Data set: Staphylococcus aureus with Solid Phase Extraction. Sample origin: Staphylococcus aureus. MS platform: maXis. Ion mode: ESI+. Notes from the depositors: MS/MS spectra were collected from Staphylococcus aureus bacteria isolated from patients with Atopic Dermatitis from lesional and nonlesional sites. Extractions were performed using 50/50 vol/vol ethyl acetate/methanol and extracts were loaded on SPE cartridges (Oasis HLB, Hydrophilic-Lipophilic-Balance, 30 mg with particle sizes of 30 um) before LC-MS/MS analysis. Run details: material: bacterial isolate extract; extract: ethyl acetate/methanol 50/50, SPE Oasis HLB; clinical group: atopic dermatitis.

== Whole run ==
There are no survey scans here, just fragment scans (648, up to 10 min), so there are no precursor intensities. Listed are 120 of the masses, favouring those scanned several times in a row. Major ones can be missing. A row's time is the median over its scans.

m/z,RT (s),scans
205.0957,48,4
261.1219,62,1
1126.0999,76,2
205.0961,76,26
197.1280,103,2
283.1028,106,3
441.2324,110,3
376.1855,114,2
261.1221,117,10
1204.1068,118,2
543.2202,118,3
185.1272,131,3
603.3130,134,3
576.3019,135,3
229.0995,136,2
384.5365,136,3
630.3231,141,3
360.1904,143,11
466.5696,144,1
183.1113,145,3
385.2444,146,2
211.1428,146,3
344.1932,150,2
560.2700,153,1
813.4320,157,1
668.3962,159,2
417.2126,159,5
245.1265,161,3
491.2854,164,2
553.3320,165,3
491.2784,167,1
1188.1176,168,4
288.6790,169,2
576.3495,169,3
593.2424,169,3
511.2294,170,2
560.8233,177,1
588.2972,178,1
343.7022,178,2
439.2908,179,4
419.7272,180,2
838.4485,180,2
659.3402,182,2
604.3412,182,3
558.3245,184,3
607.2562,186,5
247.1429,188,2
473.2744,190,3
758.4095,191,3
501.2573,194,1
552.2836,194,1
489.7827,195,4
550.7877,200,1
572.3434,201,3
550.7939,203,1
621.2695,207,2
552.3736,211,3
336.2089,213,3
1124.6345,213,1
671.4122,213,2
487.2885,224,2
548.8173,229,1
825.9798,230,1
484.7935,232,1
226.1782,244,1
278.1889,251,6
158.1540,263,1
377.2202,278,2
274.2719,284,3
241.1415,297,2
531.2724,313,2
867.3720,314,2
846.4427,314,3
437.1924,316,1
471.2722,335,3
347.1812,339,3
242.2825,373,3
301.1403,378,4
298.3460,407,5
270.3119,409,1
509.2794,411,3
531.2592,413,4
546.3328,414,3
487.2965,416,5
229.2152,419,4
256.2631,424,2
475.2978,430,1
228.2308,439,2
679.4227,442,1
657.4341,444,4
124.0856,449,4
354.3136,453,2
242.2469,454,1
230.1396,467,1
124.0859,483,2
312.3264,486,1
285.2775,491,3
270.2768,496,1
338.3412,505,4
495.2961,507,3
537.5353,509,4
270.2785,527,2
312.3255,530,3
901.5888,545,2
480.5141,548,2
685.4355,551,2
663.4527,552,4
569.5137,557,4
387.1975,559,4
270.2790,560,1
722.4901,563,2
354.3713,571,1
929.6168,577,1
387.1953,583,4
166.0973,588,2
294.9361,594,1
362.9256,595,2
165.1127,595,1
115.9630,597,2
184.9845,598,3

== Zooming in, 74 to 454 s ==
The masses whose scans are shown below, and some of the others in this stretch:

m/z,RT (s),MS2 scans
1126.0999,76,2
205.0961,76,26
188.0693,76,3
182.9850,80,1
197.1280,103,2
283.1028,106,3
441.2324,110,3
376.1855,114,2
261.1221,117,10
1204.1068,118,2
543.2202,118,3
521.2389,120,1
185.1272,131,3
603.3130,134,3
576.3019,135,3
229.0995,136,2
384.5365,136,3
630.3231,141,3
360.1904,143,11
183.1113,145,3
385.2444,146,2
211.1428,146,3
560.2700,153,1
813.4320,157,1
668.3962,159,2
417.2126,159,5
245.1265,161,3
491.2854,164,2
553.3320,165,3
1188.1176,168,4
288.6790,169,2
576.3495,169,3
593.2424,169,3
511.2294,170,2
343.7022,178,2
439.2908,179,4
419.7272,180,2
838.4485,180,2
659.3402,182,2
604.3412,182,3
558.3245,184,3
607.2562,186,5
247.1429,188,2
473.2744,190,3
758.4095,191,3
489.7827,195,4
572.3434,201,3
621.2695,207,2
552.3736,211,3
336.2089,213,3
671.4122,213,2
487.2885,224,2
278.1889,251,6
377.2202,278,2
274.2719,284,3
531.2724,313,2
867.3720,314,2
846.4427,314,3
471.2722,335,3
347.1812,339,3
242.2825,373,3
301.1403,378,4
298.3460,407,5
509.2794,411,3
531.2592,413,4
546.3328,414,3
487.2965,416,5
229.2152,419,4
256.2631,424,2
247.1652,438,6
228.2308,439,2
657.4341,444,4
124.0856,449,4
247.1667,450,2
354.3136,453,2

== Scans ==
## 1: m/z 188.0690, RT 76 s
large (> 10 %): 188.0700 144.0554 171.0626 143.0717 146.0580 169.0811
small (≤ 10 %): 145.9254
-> Ion formula C11H10NO2+; adduct and structure open. A better scan would help confirm this. Estimated probability 0.94.
Fragment ions:
146.0580 C9H8NO+ loss of C2H2O
188.0700 C11H10NO2+ (precursor)

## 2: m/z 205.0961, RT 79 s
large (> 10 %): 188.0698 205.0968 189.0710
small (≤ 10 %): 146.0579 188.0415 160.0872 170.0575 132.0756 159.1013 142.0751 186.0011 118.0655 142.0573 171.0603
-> Likely Tryptophan, NC(Cc1c[nH]c2ccccc12)C(=O)O (C11H12N2O2, [M+H]+). Estimated probability 0.81.
Ranked candidates for C11H12N2O2 [M+H]+:
Tryptophan, NC(Cc1c[nH]c2ccccc12)C(=O)O, p=0.81
something else, p=0.19
Fragment ions:
146.0579 C9H8NO+ loss of C2H5NO
188.0698 C11H10NO2+ loss of NH3
205.0968 C11H13N2O2+ (precursor)

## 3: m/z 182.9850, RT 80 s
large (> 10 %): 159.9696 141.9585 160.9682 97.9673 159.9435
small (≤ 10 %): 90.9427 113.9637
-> Likely inorganic or metal-containing ion. Estimated probability 0.80.

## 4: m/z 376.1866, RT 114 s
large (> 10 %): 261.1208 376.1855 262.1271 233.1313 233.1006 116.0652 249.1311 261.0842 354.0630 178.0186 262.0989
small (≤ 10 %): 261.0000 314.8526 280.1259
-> Likely formula C19H25N3O5 ([M+H]+, ion C19H26N3O5+). Estimated probability 0.84.
Ranked candidates for C19H25N3O5 [M+H]+:
Pro-Tyr-Pro, O=C(NC(Cc1ccc(O)cc1)C(=O)N1CCCC1C(=O)O)C1CCCN1, p=0.15
something else, p=0.85
Fragment ions:
233.1313 C18H17+
261.0842 C13H13N2O4+ loss of C6H13NO
261.1208 C14H17N2O3+ loss of C5H9NO2
262.0989 C16H12N3O+
280.1259 C13H18N3O4+ loss of C6H8O
376.1855 C19H26N3O5+ (precursor)

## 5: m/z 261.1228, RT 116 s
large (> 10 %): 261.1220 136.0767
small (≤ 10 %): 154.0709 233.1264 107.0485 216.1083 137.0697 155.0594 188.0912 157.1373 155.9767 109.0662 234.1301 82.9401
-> Tentatively cyclo(tyrosyl-prolyl), O=C1NC(Cc2ccc(O)cc2)C(=O)N2CCCC12 or a related isomer (C14H16N2O3, [M+H]+). Estimated probability 0.60.
Ranked candidates for C14H16N2O3 [M+H]+:
cyclo(tyrosyl-prolyl), O=C1NC(Cc2ccc(O)cc2)C(=O)N2CCCC12, p=0.29
something else, p=0.71
Fragment ions:
107.0485 C7H7O+ loss of C7H10N2O2
109.0662 C7H9O+ loss of C7H8N2O2
136.0767 C8H10NO+ loss of C6H7NO2
137.0697 C7H9N2O+ loss of C7H8O2
155.0594 C10H7N2+ loss of C4H10O3
233.1264 C13H17N2O2+ loss of CO
261.1220 C14H17N2O3+ (precursor)

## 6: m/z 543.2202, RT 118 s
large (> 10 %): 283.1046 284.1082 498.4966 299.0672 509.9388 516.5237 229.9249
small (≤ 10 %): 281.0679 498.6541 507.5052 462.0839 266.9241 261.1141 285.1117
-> Appears at about the same time as scan 5, and the two masses fit one molecule, C14H16N2O3, as [M+H]+ there and [2M+Na]+ here. That would make the ion C28H32N4NaO6+.

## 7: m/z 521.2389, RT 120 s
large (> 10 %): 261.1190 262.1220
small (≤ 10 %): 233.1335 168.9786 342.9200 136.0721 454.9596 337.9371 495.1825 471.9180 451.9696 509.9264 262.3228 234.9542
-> Comes out with scan 5, and the two masses fit one molecule, C14H16N2O3, as [M+H]+ there and [2M+H]+ here. [2M+H]+ of C14H16N2O3; probably cyclo(tyrosyl-prolyl), O=C1NC(Cc2ccc(O)cc2)C(=O)N2CCCC12 or a near isomer. Estimated probability 0.77. Likely class: Carboxylic acids and derivatives. Another ion of the same compound would help confirm this.
Fragment ions:
136.0721 C3H10N3O3+
233.1335 C18H17+
261.1190 C9H17N4O5+

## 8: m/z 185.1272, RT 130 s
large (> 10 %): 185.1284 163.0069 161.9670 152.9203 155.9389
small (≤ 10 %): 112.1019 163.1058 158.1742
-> Ion formula probably C9H17N2O2+. A better scan would help confirm this.

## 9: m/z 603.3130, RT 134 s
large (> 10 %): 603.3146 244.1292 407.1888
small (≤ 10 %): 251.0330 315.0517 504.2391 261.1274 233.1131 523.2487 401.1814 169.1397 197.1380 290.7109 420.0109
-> Tentatively CC(C)C(N)C(=O)N1CCCC1C(=O)NC(Cc1ccc(O)cc1)C(=O)N1CCCC1C(=O)NC(CCC(N)=O)C(=O)O or a related isomer (C29H42N6O8, [M+H]+). A better scan would help confirm this. Estimated probability 0.61.
Fragment ions:
197.1380 C9H17N4O+
244.1292 C10H18N3O4+
401.1814 C20H25N4O5+
504.2391 C24H34N5O7+ loss of C5H9NO
603.3146 C29H43N6O8+ (precursor)

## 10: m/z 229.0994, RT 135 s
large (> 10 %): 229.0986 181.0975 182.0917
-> Likely formula C10H16N2O2S ([M+H]+, ion C10H17N2O2S+). A better scan would help confirm this. Estimated probability 0.92.
Ranked candidates for C10H16N2O2S [M+H]+:
cyclo(methionylpropyl), CSCCC1NC(=O)C2CCCN2C1=O, p=0.26
something else, p=0.74
Fragment ions:
181.0975 C9H13N2O2+ loss of CH4S
229.0986 C10H17N2O2S+ (precursor)

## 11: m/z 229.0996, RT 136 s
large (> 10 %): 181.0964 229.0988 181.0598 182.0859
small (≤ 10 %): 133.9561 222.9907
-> Likely formula C10H16N2O2S ([M+H]+, ion C10H17N2O2S+). A better scan would help confirm this. Estimated probability 0.91.
Ranked candidates for C10H16N2O2S [M+H]+:
cyclo(methionylpropyl), CSCCC1NC(=O)C2CCCN2C1=O, p=0.31
CSCCc1ncc(C(C)C)n(O)c1=O, p=0.03
something else, p=0.66
Fragment ions:
181.0964 C9H13N2O2+ loss of CH4S
229.0988 C10H17N2O2S+ (precursor)

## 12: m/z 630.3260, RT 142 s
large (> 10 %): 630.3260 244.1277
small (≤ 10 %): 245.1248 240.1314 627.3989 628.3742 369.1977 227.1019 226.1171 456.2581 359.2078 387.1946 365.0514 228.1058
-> Likely formula C30H43N7O8 ([M+H]+, ion C30H44N7O8+). Estimated probability 0.82. Likely class: Polypeptides. A better scan would help confirm this.
Ranked candidates for C30H43N7O8 [M+H]+:
NCCCCC(NC(=O)C1CCC(=O)N1)C(=O)NC(Cc1ccccc1)C(=O)N1CCCC1C(=O)NC(CCC(N)=O)C(=O)O (in silico), p=0.17
something else, p=0.83
Fragment ions:
226.1171 C10H16N3O3+
630.3260 C30H44N7O8+ (precursor)

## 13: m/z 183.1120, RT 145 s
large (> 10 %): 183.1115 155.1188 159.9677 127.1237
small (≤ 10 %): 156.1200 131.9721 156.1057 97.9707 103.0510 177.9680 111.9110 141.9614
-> Ion formula probably C9H15N2O2+. Estimated probability 0.64.
Ranked candidates for C9H14N2O2 [M+H]+:
Cyclo(dehydroala-Leu), C=C1NC(=O)C(CC(C)C)NC1=O, p=0.16
something else, p=0.84
Fragment ions:
103.0510 C3H7N2O2+ loss of C6H8
127.1237 C7H15N2+ loss of C2O2
155.1188 C8H15N2O+ loss of CO
183.1115 C9H15N2O2+ (precursor)

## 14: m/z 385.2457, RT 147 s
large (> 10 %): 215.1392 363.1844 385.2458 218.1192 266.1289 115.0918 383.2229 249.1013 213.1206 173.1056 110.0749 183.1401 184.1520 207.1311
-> Ion formula C18H33N4O5+; adduct and structure open. A better scan would help confirm this.

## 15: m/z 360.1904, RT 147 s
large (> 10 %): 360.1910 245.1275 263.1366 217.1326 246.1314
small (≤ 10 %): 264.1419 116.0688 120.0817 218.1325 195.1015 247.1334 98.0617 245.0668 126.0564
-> [M+H]+ of C19H25N3O4; probably Pro-Phe-Pro, O=C(NC(Cc1ccccc1)C(=O)N1CCCC1C(=O)O)C1CCCN1 or a near isomer. Estimated probability 0.70. Likely class: Polypeptides.
Fragment ions:
116.0688 C5H10NO2+
120.0817 C8H10N+
217.1326 C13H17N2O+ loss of C6H9NO3
245.1275 C14H17N2O2+ loss of C5H9NO2
263.1366 C14H19N2O3+ loss of C5H7NO
360.1910 C19H26N3O4+ (precursor)

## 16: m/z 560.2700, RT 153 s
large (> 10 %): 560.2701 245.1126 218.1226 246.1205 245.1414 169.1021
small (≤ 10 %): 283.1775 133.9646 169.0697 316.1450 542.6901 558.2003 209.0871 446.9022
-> [M+H]+ of C27H37N5O8; probably CC(N)C(=O)N1CCCC1C(=O)NC(Cc1ccccc1)C(=O)N1CCCC1C(=O)NC(CCC(=O)O)C(=O)O or a near isomer. A better scan would help confirm this. Estimated probability 0.73.
Fragment ions:
169.1021 C13H13+
209.0871 C5H13N4O5+
218.1226 C7H16N5O3+
245.1126 C10H17N2O5+
245.1414 C13H17N4O+
316.1450 C8H22N5O8+
560.2701 C27H38N5O8+ (precursor)

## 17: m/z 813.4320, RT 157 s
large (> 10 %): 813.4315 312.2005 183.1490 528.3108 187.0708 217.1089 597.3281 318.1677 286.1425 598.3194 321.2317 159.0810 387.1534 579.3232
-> Likely formula C36H60N8O13 ([M+H]+, ion C36H61N8O13+). A better scan would help confirm this. Estimated probability 0.72.
Fragment ions:
159.0810 C11H11O+
183.1490 C10H19N2O+
813.4315 C36H61N8O13+ (precursor)

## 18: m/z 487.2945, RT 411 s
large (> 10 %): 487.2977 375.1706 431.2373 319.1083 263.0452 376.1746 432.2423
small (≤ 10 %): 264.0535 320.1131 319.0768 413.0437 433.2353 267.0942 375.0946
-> Tentatively CC(C)(C)c1cc2c(c(C(C)(C)C)c1)OP(=O)(O)Oc1c(cc(C(C)(C)C)cc1C(C)(C)C)C2 (C29H43O4P, [M+H]+). Estimated probability 0.56. Likely class: Organic phosphoric acids and derivatives.
Ranked candidates for C29H43O4P [M+H]+:
CC(C)(C)c1cc2c(c(C(C)(C)C)c1)OP(=O)(O)Oc1c(cc(C(C)(C)C)cc1C(C)(C)C)C2, p=0.56
COP1(=O)Oc2c(cc(C(C)(C)C)cc2C(C)(C)C)-c2cc(C(C)(C)C)cc(C(C)(C)C)c2O1, p=0.03
CC(C)(C)c1cc(C(C)(C)C)c2cc1Cc1cc(c(C(C)(C)C)cc1C(C)(C)C)OP(=O)(O)O2, p=0.03
something else, p=0.38
Fragment ions:
319.1083 C17H20O4P+ loss of C12H24
375.1706 C21H28O4P+ loss of C8H16
431.2373 C25H36O4P+ loss of C4H8
487.2977 C29H44O4P+ (precursor)

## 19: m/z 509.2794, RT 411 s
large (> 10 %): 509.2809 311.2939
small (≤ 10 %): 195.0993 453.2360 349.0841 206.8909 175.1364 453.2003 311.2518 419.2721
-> Appears at about the same time as scan 18, and together they fit one molecule, C29H43O4P, as [M+H]+ there and [M+Na]+ here. So this ion is probably C29H43NaO4P+.

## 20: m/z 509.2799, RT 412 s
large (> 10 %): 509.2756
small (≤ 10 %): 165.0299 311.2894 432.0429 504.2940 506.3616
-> Comes out with scan 18, and the two masses fit one molecule, C29H43O4P, as [M+H]+ there and [M+Na]+ here. That would make the ion C29H43NaO4P+.

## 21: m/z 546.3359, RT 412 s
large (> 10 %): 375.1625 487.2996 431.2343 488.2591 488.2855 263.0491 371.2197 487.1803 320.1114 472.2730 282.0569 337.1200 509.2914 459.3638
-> Ranked ion formulas (unconfirmed): C30H48N3O4S+ 0.08. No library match.

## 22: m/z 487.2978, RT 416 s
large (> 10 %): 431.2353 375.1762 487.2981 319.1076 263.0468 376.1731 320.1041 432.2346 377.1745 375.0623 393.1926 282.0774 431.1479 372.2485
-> Ion formula probably C29H44O4P+. A better scan would help confirm this.

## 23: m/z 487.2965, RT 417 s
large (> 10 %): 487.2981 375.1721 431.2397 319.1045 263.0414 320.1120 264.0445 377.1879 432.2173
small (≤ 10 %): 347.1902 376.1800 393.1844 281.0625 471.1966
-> Ion formula probably C29H44O4P+. A better scan would help confirm this.

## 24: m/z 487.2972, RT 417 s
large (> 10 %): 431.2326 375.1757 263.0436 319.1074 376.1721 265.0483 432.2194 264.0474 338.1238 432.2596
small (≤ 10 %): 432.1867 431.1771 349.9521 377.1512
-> Ion formula probably C29H44O4P+. A better scan would help confirm this. Estimated probability 0.77.
Ranked candidates for C29H43O4P [M+H]+:
CC(C)(C)c1cc2c(c(C(C)(C)C)c1)OP(=O)(O)Oc1c(cc(C(C)(C)C)cc1C(C)(C)C)C2, p=0.31
something else, p=0.69
Fragment ions:
263.0436 C13H12O4P+
319.1074 C17H20O4P+ loss of C12H24
431.2326 C25H36O4P+ loss of C4H8

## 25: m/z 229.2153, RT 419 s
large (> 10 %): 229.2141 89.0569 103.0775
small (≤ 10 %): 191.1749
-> Likely formula C14H28O2 ([M+H]+, ion C14H29O2+).

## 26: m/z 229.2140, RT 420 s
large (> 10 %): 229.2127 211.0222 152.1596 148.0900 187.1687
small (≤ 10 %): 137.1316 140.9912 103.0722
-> Ion formula C14H29O2+; adduct and structure open. A better scan would help confirm this.

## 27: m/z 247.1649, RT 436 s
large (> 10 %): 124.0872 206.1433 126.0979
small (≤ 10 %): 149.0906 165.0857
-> Ion formula C12H19N6+; adduct and structure open. A better scan would help confirm this. Estimated probability 0.97.
Fragment ions:
124.0872 C6H10N3+ loss of C6H9N3

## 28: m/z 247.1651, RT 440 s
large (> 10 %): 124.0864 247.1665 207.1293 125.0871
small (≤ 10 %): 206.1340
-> Ion formula C12H19N6+; adduct and structure open. A better scan would help confirm this. Estimated probability 0.94.
Fragment ions:
124.0864 C6H10N3+ loss of C6H9N3
247.1665 C12H19N6+ (precursor)

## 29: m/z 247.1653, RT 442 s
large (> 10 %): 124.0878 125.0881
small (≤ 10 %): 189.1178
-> Ion formula probably C12H19N6+. Estimated probability 0.74.
Fragment ions:
124.0878 C6H10N3+ loss of C6H9N3

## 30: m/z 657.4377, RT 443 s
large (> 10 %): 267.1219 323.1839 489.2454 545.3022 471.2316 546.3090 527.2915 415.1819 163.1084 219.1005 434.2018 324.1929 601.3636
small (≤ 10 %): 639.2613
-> Tentatively CC(C)(C)c1cc(CCC(=O)OCC(CO)(CO)COC(=O)CCc2cc(C(C)(C)C)c(O)c(C(C)(C)C)c2)cc(C(C)(C)C)c1O (C39H60O8, [M+H]+). Estimated probability 0.54. Likely class: Benzene and substituted derivatives. A better scan would help confirm this.
Ranked candidates for C39H60O8 [M+H]+:
CC(C)(C)c1cc(CCC(=O)OCC(CO)(CO)COC(=O)CCc2cc(C(C)(C)C)c(O)c(C(C)(C)C)c2)cc(C(C)(C)C)c1O, p=0.54
CC(C)(C)c1cc(CCC(=O)OCC(C)(COC(=O)CCc2cc(C(C)(C)C)c(O)c(C(C)(C)C)c2)C(O)O)cc(C(C)(C)C)c1O, p=0.03
something else, p=0.43
Fragment ions:
219.1005 C13H15O3+
267.1219 C14H19O5+
323.1839 C18H27O5+
471.2316 C27H35O7+ loss of C12H26O
489.2454 C27H37O8+ loss of C12H24

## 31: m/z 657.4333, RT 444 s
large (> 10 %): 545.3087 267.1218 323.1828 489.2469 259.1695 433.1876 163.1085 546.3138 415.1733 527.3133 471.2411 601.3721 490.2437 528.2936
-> Tentatively CC(C)(C)c1cc(CCC(=O)OCC(CO)(CO)COC(=O)CCc2cc(C(C)(C)C)c(O)c(C(C)(C)C)c2)cc(C(C)(C)C)c1O (C39H60O8, [M+H]+). Estimated probability 0.56.
Ranked candidates for C39H60O8 [M+H]+:
CC(C)(C)c1cc(CCC(=O)OCC(CO)(CO)COC(=O)CCc2cc(C(C)(C)C)c(O)c(C(C)(C)C)c2)cc(C(C)(C)C)c1O, p=0.56
CC(C)(C)c1cc(CCC(=O)OCC(C)(COC(=O)CCc2cc(C(C)(C)C)c(O)c(C(C)(C)C)c2)C(O)O)cc(C(C)(C)C)c1O, p=0.04
something else, p=0.40
Fragment ions:
259.1695 C17H23O2+
267.1218 C14H19O5+
323.1828 C18H27O5+
415.1733 C23H27O7+
433.1876 C23H29O8+
471.2411 C27H35O7+ loss of C12H26O
489.2469 C27H37O8+ loss of C12H24
545.3087 C31H45O8+ loss of C8H16
601.3721 C35H53O8+ loss of C4H8

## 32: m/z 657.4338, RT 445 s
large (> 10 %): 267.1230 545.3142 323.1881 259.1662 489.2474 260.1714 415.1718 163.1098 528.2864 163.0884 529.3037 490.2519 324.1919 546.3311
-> Tentatively CC(C)(C)c1cc(CCC(=O)OCC(CO)(CO)COC(=O)CCc2cc(C(C)(C)C)c(O)c(C(C)(C)C)c2)cc(C(C)(C)C)c1O (C39H60O8, [M+H]+). A better scan would help confirm this. Estimated probability 0.54.
Ranked candidates for C39H60O8 [M+H]+:
CC(C)(C)c1cc(CCC(=O)OCC(CO)(CO)COC(=O)CCc2cc(C(C)(C)C)c(O)c(C(C)(C)C)c2)cc(C(C)(C)C)c1O, p=0.54
CC(C)(C)c1cc(CCC(=O)OCC(C)(COC(=O)CCc2cc(C(C)(C)C)c(O)c(C(C)(C)C)c2)C(O)O)cc(C(C)(C)C)c1O, p=0.03
something else, p=0.43
Fragment ions:
163.1098 C11H15O+
259.1662 C17H23O2+
267.1230 C14H19O5+
415.1718 C23H27O7+
489.2474 C27H37O8+ loss of C12H24
545.3142 C31H45O8+ loss of C8H16

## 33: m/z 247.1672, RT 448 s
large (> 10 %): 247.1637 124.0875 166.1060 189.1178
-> Ion formula C12H19N6+; adduct and structure open. A better scan would help confirm this. Estimated probability 0.95.
Fragment ions:
124.0875 C6H10N3+ loss of C6H9N3
247.1637 C12H19N6+ (precursor)

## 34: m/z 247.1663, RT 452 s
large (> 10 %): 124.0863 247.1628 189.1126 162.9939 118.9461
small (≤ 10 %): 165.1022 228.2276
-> Ion formula C12H19N6+; adduct and structure open. A better scan would help confirm this. Estimated probability 0.92.
Fragment ions:
124.0863 C6H10N3+ loss of C6H9N3
189.1126 C10H13N4+ loss of C2H6N2
247.1628 C12H19N6+ (precursor)

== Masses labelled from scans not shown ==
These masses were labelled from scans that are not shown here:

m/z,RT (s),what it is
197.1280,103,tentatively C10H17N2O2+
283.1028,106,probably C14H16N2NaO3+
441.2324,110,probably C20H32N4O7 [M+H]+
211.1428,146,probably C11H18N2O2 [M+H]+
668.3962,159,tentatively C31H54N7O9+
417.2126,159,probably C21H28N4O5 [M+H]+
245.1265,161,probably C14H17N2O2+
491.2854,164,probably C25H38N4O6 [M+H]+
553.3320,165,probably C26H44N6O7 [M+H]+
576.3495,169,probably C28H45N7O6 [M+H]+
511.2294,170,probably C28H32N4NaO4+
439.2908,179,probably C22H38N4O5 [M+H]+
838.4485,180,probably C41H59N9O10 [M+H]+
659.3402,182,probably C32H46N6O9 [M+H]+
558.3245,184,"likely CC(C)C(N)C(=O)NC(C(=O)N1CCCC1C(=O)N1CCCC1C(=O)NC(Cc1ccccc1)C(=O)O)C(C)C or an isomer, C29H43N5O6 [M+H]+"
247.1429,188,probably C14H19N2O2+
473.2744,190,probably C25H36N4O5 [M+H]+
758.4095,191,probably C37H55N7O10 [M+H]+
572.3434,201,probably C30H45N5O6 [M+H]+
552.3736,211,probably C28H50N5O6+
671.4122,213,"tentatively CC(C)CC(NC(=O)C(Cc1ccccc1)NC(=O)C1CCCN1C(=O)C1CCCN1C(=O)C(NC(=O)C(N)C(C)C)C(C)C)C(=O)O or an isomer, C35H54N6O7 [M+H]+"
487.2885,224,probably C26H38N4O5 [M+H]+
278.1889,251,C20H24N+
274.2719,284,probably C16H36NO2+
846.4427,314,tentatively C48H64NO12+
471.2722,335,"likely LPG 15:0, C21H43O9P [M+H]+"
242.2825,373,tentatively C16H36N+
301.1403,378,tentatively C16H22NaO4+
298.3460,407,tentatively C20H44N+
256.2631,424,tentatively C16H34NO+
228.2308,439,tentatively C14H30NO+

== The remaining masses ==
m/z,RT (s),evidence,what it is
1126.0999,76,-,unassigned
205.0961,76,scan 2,"likely Tryptophan, C11H12N2O2 [M+H]+"
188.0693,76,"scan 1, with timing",probably [M+H-NH3]+ of the molecule that gives 205.0961 (likely Tryptophan)
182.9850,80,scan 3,probably an inorganic or metal-containing ion
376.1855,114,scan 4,probably C19H25N3O5 [M+H]+
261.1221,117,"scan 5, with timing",probably [M+H]+ of the molecule that gives 521.2389 (likely cyclo(tyrosyl-prolyl) or an isomer)
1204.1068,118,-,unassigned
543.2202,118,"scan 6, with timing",probably [2M+Na]+ of the molecule that gives 521.2389 (likely cyclo(tyrosyl-prolyl) or an isomer)
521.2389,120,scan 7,"likely cyclo(tyrosyl-prolyl) or an isomer, C14H16N2O3 [2M+H]+"
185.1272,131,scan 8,tentatively C9H17N2O2+
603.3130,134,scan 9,"tentatively CC(C)C(N)C(=O)N1CCCC1C(=O)NC(Cc1ccc(O)cc1)C(=O)N1CCCC1C(=O)NC(CCC(N)=O)C(=O)O or an isomer, C29H42N6O8 [M+H]+"
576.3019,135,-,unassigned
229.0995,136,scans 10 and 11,probably C10H16N2O2S [M+H]+
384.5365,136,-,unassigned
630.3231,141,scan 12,probably C30H43N7O8 [M+H]+
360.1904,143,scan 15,"likely Pro-Phe-Pro or an isomer, C19H25N3O4 [M+H]+"
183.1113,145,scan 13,tentatively C9H15N2O2+
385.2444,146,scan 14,probably C18H33N4O5+
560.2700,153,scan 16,"likely CC(N)C(=O)N1CCCC1C(=O)NC(Cc1ccccc1)C(=O)N1CCCC1C(=O)NC(CCC(=O)O)C(=O)O or an isomer, C27H37N5O8 [M+H]+"
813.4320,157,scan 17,probably C36H60N8O13 [M+H]+
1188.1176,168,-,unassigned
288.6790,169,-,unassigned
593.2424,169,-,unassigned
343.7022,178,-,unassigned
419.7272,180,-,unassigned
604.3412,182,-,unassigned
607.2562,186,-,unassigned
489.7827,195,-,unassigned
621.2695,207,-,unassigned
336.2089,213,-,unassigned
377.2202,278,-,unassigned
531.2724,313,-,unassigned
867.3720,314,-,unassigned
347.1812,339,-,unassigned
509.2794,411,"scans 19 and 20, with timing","probably [M+Na]+ of the molecule that gives 487.2965 (C29H43O4P), usually a lab contaminant"
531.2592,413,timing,"probably [M+2Na-H]+ of the molecule that gives 487.2965 (C29H43O4P), usually a lab contaminant"
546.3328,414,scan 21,unassigned
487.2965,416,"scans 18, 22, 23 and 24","tentatively CC(C)(C)c1cc2c(c(C(C)(C)C)c1)OP(=O)(O)Oc1c(cc(C(C)(C)C)cc1C(C)(C)C)C2, C29H43O4P [M+H]+, usually a lab contaminant"
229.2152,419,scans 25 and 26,probably C14H28O2 [M+H]+
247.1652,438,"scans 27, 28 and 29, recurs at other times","probably C12H19N6+ (perhaps background, or a peak's tail)"
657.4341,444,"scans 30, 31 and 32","tentatively CC(C)(C)c1cc(CCC(=O)OCC(CO)(CO)COC(=O)CCc2cc(C(C)(C)C)c(O)c(C(C)(C)C)c2)cc(C(C)(C)C)c1O, C39H60O8 [M+H]+, usually a lab contaminant"
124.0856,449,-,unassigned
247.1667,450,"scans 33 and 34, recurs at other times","probably C12H19N6+ (perhaps background, or a peak's tail)"
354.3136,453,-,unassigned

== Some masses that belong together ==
- At 76 s, 2 masses probably come from one molecule, likely Tryptophan (C11H12N2O2): 205.0961 [M+H]+ and 188.0693 [M+H-NH3]+.
- At 120 s, 3 masses probably come from one molecule, likely cyclo(tyrosyl-prolyl) or an isomer (C14H16N2O3): 521.2389 [2M+H]+, 261.1221 [M+H]+ and 543.2202 [2M+Na]+.
- At 416 s, 3 masses probably come from one molecule, tentatively CC(C)(C)c1cc2c(c(C(C)(C)C)c1)OP(=O)(O)Oc1c(cc(C(C)(C)C)cc1C(C)(C)C)C2 (C29H43O4P), usually a lab contaminant: 487.2965 [M+H]+, 509.2794 [M+Na]+ and 531.2592 [M+2Na-H]+.